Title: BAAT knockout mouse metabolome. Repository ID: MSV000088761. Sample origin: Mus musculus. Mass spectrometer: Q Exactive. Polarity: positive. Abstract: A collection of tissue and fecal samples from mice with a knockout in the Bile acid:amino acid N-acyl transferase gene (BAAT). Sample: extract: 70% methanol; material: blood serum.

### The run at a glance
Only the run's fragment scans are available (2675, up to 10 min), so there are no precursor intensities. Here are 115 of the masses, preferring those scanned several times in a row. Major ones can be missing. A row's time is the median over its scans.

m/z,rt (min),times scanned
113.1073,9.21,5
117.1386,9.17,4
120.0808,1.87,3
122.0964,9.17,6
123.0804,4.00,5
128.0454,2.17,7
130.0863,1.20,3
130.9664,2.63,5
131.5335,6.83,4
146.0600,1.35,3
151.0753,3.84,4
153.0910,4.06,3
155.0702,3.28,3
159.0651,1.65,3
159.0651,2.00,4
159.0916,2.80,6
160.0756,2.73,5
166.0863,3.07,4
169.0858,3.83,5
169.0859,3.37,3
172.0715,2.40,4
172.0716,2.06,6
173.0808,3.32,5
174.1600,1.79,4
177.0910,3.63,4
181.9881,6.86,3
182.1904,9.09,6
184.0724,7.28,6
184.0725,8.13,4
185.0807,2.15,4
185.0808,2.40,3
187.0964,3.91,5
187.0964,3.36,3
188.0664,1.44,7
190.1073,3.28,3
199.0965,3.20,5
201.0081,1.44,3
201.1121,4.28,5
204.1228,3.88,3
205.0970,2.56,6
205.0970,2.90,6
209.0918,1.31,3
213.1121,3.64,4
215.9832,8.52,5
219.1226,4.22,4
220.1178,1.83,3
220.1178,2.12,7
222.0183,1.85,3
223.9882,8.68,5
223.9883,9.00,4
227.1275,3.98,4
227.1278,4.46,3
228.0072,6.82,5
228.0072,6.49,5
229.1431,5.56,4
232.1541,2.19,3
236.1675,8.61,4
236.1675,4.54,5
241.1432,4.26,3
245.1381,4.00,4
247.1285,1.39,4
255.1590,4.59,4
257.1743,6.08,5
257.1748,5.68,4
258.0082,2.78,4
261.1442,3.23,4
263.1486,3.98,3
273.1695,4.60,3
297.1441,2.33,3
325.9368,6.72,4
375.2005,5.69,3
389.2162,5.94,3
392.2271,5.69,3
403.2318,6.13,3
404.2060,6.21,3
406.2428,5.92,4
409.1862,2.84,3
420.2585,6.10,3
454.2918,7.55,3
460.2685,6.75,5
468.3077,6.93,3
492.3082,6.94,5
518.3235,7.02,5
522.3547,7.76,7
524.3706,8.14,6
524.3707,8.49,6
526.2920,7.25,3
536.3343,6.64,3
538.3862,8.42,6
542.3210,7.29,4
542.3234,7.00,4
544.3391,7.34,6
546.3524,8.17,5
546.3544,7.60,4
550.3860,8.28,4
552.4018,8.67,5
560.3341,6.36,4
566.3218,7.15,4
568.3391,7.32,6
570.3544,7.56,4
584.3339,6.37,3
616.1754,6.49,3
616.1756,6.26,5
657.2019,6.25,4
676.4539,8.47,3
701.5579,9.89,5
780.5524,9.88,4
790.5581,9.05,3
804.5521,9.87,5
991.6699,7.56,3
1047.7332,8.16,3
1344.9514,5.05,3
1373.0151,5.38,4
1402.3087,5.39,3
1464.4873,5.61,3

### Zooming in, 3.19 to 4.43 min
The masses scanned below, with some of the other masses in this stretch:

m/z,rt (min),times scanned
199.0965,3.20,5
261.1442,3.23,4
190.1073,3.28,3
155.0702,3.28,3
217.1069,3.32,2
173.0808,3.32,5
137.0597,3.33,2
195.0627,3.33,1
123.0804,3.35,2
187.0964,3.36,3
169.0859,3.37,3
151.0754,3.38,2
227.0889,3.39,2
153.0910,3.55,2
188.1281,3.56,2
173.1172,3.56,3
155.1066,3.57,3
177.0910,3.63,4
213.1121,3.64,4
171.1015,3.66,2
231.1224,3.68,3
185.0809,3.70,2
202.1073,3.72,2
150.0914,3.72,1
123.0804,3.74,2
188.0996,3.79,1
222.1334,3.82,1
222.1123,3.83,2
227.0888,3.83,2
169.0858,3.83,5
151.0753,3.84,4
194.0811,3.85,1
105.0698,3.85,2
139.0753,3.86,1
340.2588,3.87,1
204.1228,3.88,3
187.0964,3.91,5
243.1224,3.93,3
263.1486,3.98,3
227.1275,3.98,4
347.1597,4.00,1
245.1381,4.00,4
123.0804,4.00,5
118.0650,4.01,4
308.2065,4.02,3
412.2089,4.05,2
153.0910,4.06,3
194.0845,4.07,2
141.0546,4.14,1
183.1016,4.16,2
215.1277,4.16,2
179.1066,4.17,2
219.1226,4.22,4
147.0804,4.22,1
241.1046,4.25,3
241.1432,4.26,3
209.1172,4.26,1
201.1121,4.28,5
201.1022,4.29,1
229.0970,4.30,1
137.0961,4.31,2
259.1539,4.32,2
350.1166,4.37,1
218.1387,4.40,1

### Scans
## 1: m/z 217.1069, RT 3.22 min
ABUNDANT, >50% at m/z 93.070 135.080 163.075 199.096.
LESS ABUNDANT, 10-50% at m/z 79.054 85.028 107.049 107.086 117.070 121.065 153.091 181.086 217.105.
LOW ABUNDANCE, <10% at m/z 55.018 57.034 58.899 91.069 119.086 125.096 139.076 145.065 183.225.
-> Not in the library, but it fragments like Hydroxysebacic acid (O=C(O)CCCCCCC(O)CC(=O)O) offset by -2.0157 = -H2. 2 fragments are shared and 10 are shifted. Likely C10H16O5, observed as [M+H]+. The scaffold is a hypothesis.

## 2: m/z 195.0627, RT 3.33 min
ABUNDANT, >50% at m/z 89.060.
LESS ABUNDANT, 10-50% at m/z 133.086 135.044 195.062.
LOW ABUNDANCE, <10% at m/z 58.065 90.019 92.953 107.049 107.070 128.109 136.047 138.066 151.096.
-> The ion is C8H12NaO4+. Another ion of the same compound would help confirm this. Confidence 0.98.

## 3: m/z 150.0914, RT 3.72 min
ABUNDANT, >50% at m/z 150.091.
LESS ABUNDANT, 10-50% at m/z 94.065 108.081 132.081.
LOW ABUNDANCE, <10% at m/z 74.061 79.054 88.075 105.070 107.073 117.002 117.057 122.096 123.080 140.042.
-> Fragment formulas: 132.081 C9H10N+, 94.065 C6H8N+. C9H12NO+; most likely C9H11NO as [M+H]+. No structure assigned. Confidence 0.80.

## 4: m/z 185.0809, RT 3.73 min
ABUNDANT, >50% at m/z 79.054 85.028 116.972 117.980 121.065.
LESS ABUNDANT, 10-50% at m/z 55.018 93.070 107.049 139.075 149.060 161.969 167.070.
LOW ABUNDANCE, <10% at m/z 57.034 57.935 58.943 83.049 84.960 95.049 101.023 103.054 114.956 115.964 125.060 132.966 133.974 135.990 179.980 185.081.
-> Fragment formulas: 121.065 C8H9O+, 93.070 C7H9+, 85.028 C4H5O2+, 79.054 C6H7+. The ion is C9H13O4+. Confidence 0.98.

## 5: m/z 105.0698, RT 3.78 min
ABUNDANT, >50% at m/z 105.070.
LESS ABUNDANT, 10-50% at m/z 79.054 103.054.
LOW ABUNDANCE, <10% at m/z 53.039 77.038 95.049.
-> Peaks explained: 79.054 C6H7+, 77.038 C6H5+, 53.039 C4H5+. The ion is C8H9+.

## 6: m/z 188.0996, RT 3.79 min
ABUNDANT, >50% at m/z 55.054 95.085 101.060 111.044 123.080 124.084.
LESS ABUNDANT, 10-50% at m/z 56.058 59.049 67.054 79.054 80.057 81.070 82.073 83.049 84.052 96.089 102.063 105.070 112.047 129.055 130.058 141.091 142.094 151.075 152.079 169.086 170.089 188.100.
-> C9H15O4+; most likely C9H14O4 as [M+H]+. No structure assigned. What was isolated is the M+1 isotope of that ion. Confidence 0.77.

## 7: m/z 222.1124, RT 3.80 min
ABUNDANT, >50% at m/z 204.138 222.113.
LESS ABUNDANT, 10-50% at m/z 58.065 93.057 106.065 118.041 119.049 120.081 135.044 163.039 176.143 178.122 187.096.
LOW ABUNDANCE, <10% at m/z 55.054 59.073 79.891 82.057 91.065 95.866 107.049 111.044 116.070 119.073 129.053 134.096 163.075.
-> Fragment formulas: 135.044 C8H7O2+, 119.049 C8H7O+, 58.065 C3H8N+. Ion formula probably C12H16NO3+. Confidence 0.81.

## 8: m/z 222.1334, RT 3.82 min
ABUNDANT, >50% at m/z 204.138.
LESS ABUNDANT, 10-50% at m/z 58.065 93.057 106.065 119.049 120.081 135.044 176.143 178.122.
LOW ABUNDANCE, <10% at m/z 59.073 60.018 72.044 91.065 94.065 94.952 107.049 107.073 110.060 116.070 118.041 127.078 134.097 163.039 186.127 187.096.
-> The ion is C9H20NO5+. This scan alone may not settle the call.

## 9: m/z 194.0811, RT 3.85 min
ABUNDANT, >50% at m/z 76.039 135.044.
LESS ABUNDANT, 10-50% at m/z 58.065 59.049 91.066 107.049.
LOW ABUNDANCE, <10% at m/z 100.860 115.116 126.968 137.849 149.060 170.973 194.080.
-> Fragment formulas: 135.044 C8H7O2+, 107.049 C7H7O+, 76.039 C2H6NO2+, 59.049 C3H7O+, 58.065 C3H8N+. Likely Phenylacetylglycine, O=C(O)CNC(=O)Cc1ccccc1 (C10H11NO3, [M+H]+). Confidence 0.85.
Possible structures for C10H11NO3 [M+H]+ (probability): Phenylacetylglycine, O=C(O)CNC(=O)Cc1ccccc1 0.85 | other 0.15

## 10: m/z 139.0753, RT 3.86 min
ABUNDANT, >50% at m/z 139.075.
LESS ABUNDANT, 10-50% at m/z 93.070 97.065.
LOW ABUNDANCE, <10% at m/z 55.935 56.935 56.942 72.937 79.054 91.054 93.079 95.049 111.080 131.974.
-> Peaks explained: 97.065 C6H9O+, 93.070 C7H9+, 79.054 C6H7+. C8H11O2+; most likely C8H10O2 as [M+H]+. No structure assigned. Confidence 0.84.

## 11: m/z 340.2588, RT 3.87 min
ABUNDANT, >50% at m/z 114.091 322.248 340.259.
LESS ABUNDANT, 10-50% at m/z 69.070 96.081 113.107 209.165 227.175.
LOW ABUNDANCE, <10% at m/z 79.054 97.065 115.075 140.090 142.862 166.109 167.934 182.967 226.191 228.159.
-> Fragment formulas: 322.248 C18H32N3O2+, 209.165 C12H21N2O+, 114.091 C6H12NO+, 113.107 C6H13N2+, 96.081 C6H10N+, 69.070 C5H9+. Likely O=C1CCCCCNC(=O)CCCCCNC(=O)CCCCCN1 (C18H33N3O3, [M+H]+). Confidence 0.75. Likely class: Lactams.
Possible structures for C18H33N3O3 [M+H]+ (probability): O=C1CCCCCNC(=O)CCCCCNC(=O)CCCCCN1 0.75 | other 0.25

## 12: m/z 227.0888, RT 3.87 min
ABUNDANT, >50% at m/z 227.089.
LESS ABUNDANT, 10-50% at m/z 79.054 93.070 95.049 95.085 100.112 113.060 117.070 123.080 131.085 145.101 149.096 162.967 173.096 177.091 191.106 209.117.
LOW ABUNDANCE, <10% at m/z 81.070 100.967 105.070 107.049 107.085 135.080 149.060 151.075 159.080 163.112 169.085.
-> The ion is C9H16NaO5+. Another ion of the same compound would help confirm this.

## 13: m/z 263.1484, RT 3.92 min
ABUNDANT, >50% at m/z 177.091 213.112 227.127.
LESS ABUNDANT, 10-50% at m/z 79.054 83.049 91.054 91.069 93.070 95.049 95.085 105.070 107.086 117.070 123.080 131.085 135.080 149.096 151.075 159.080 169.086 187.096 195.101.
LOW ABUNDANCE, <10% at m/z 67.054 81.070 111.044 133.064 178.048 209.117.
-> Peaks explained: 213.112 C11H17O4+, 177.091 C11H13O2+. C12H23O6+; most likely C12H22O6 as [M+H]+. No structure assigned. Confidence 0.90.

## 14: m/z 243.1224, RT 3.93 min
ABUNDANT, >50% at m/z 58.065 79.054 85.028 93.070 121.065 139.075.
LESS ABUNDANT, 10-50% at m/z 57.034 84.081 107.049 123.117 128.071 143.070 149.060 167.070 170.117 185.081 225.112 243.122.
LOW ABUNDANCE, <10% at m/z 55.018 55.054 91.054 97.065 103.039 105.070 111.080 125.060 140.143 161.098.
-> Mass differences fit H2O to 225.112. Small ions: 121.065 C8H9O+, 93.070 C7H9+, 85.028 C4H5O2+, 79.054 C6H7+, 58.065 C3H8N+.

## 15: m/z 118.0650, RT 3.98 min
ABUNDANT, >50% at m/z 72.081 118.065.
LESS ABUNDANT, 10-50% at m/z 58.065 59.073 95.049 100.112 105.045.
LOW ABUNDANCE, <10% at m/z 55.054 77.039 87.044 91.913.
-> The ion is C8H8N+.

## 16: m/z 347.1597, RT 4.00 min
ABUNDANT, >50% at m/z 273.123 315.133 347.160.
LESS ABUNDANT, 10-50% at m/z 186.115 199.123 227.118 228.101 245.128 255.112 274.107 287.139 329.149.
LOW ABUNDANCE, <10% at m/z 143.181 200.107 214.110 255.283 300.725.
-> Assigned product ions: 315.133 C17H19N2O4+, 273.123 C15H17N2O3+. The ion is C18H23N2O5+. Confidence 0.99.

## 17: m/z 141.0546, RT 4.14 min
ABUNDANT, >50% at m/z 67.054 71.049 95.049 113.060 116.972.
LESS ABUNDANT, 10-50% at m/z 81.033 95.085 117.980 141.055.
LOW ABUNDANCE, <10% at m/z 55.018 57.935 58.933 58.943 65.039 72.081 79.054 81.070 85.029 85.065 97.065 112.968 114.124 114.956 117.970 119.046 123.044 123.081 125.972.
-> Peaks explained: 113.060 C6H9O2+, 71.049 C4H7O+. The ion is C7H9O3+. Confidence 0.99.

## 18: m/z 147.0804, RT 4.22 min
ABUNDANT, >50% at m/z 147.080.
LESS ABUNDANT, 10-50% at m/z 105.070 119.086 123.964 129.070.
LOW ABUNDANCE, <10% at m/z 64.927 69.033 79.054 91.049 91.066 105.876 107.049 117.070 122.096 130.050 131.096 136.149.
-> Fragments: 129.070 C10H9+, 119.086 C9H11+, 117.070 C9H9+, 105.070 C8H9+, 79.054 C6H7+, 69.033 C4H5O+. The ion is C10H11O+. Confidence 1.00.

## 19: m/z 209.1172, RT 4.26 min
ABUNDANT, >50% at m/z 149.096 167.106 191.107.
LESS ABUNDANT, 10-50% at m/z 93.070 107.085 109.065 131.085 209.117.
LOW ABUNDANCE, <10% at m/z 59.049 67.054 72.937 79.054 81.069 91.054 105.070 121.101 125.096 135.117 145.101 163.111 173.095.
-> Assigned ions: 191.107 C12H15O2+, 149.096 C10H13O+. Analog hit: 3-hydroxy-4,6-nonadienoic acid | CCC=CC=CC(O)CC(=O)O | [M+H-H2O]+ | delta +56.0262 | +C3H4O. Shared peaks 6, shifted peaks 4. That gives C12H17O3+. Treat the relationship as a lead only.

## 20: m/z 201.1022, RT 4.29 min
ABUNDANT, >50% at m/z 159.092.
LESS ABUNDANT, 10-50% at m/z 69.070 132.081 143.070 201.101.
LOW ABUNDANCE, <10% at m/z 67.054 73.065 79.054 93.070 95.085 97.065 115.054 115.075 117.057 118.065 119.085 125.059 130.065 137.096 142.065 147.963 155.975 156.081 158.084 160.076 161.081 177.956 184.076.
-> Assigned ions: 159.092 C10H11N2+, 132.081 C9H10N+, 69.070 C5H9+. The ion is C12H13N2O+. Possibly formed in the source. Confidence 0.99.

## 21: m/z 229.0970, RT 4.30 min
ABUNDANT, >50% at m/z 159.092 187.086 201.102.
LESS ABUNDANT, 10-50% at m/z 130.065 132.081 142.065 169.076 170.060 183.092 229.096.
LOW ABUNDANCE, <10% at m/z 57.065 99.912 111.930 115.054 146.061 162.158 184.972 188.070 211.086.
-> Peaks explained: 201.102 C12H13N2O+, 187.086 C11H11N2O+, 170.060 C11H8NO+, 169.076 C11H9N2+, 159.092 C10H11N2+, 132.081 C9H10N+. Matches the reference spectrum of N-Acetyltryptophan. Formula C13H14N2O3, ion [M+H-H2O]+, structure CC(O)=NC(Cc1c[nH]c2ccccc12)C(=O)O. Class: Carboxylic acids and derivatives.

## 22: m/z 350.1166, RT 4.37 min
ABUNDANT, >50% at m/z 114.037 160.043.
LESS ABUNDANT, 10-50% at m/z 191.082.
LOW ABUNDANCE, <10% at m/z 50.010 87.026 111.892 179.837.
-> Assigned product ions: 191.082 C10H11N2O2+, 160.043 C6H10NO2S+, 114.037 C5H8NS+, 87.026 C4H7S+. C16H20N3O4S+; most likely C16H19N3O4S as [M+H]+. No structure assigned. Confidence 0.99.

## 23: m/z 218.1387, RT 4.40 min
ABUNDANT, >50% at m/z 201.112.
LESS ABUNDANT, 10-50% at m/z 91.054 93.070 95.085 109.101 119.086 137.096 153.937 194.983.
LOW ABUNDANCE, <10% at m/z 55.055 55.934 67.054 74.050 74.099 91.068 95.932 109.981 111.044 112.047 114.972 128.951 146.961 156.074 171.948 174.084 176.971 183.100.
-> Fragment formulas: 201.112 C10H17O4+, 137.096 C9H13O+, 119.086 C9H11+, 109.101 C8H13+, 95.085 C7H11+, 91.054 C7H7+. C10H20NO4+; most likely C10H16O4 as [M+NH4]+. No structure assigned. Confidence 0.90.

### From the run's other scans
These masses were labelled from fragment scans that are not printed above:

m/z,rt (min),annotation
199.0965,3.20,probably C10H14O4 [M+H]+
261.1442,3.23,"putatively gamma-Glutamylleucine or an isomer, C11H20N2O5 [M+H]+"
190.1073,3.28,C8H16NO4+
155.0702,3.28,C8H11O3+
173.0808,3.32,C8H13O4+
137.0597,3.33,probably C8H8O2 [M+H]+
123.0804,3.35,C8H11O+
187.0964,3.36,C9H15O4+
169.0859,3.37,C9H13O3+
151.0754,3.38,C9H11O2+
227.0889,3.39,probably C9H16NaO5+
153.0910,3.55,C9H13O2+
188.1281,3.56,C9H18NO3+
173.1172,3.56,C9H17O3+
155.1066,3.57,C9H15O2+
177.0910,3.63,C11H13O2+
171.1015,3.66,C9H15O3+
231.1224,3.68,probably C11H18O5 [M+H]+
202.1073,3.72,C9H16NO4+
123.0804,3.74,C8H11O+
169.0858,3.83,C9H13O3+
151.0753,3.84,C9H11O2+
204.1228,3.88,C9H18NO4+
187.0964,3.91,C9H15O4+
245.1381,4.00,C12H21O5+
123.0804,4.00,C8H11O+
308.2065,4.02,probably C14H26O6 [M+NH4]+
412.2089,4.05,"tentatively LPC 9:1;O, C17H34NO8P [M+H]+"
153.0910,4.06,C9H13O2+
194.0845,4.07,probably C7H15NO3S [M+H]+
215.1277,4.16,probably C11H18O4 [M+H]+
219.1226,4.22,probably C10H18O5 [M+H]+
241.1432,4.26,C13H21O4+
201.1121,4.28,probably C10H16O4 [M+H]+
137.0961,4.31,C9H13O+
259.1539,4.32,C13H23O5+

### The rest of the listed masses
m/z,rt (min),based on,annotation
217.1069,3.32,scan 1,probably C10H16O5 [M+H]+
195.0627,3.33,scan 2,probably C8H12NaO4+
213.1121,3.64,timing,probably [M+H-H2O]+ of the molecule that gives 231.1224 (C11H18O5)
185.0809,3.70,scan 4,C9H13O4+
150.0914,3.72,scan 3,probably C9H11NO [M+H]+
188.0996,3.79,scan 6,perhaps an isotope peak of C9H15O4+
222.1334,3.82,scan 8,probably C9H20NO5+
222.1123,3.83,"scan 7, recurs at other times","tentatively C12H16NO3+ (perhaps background, or a peak's tail)"
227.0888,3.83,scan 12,probably C9H16NaO5+
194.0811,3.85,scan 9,"likely Phenylacetylglycine, C10H11NO3 [M+H]+"
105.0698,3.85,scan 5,probably C8H9+
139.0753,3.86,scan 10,probably C8H10O2 [M+H]+
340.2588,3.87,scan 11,"likely O=C1CCCCCNC(=O)CCCCCNC(=O)CCCCCN1, C18H33N3O3 [M+H]+, usually a lab contaminant"
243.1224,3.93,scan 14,unknown
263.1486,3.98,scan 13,probably C12H22O6 [M+H]+
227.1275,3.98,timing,probably [M+H-2H2O]+ of the molecule that gives 263.1486 (C12H22O6)
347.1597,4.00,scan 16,C18H23N2O5+
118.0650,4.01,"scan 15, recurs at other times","probably C8H8N+ (perhaps background, or a peak's tail)"
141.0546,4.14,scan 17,C7H9O3+
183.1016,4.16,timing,probably [M+H-2H2O]+ of the molecule that gives 219.1226 (C10H18O5)
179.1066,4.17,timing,probably [M+H-2H2O]+ of the molecule that gives 215.1277 (C11H18O4)
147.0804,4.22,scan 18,C10H11O+
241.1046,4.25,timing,probably [M+Na]+ of the molecule that gives 219.1226 (C10H18O5)
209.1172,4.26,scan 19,C12H17O3+
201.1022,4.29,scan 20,C12H13N2O+
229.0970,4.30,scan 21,"putatively N-Acetyltryptophan, C13H14N2O3 [M+H-H2O]+"
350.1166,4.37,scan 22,probably C16H19N3O4S [M+H]+
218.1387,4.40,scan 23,probably C10H16O4 [M+NH4]+

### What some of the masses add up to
- At 3.68 min, 2 masses probably come from one molecule, C11H18O5: 231.1224 [M+H]+ and 213.1121 [M+H-H2O]+.
- At 3.98 min, 2 masses probably come from one molecule, C12H22O6: 263.1486 [M+H]+ and 227.1275 [M+H-2H2O]+.
- At 4.16 min, 2 masses probably come from one molecule, C11H18O4: 215.1277 [M+H]+ and 179.1066 [M+H-2H2O]+.
- At 4.22 min, 3 masses probably come from one molecule, C10H18O5: 219.1226 [M+H]+, 241.1046 [M+Na]+ and 183.1016 [M+H-2H2O]+.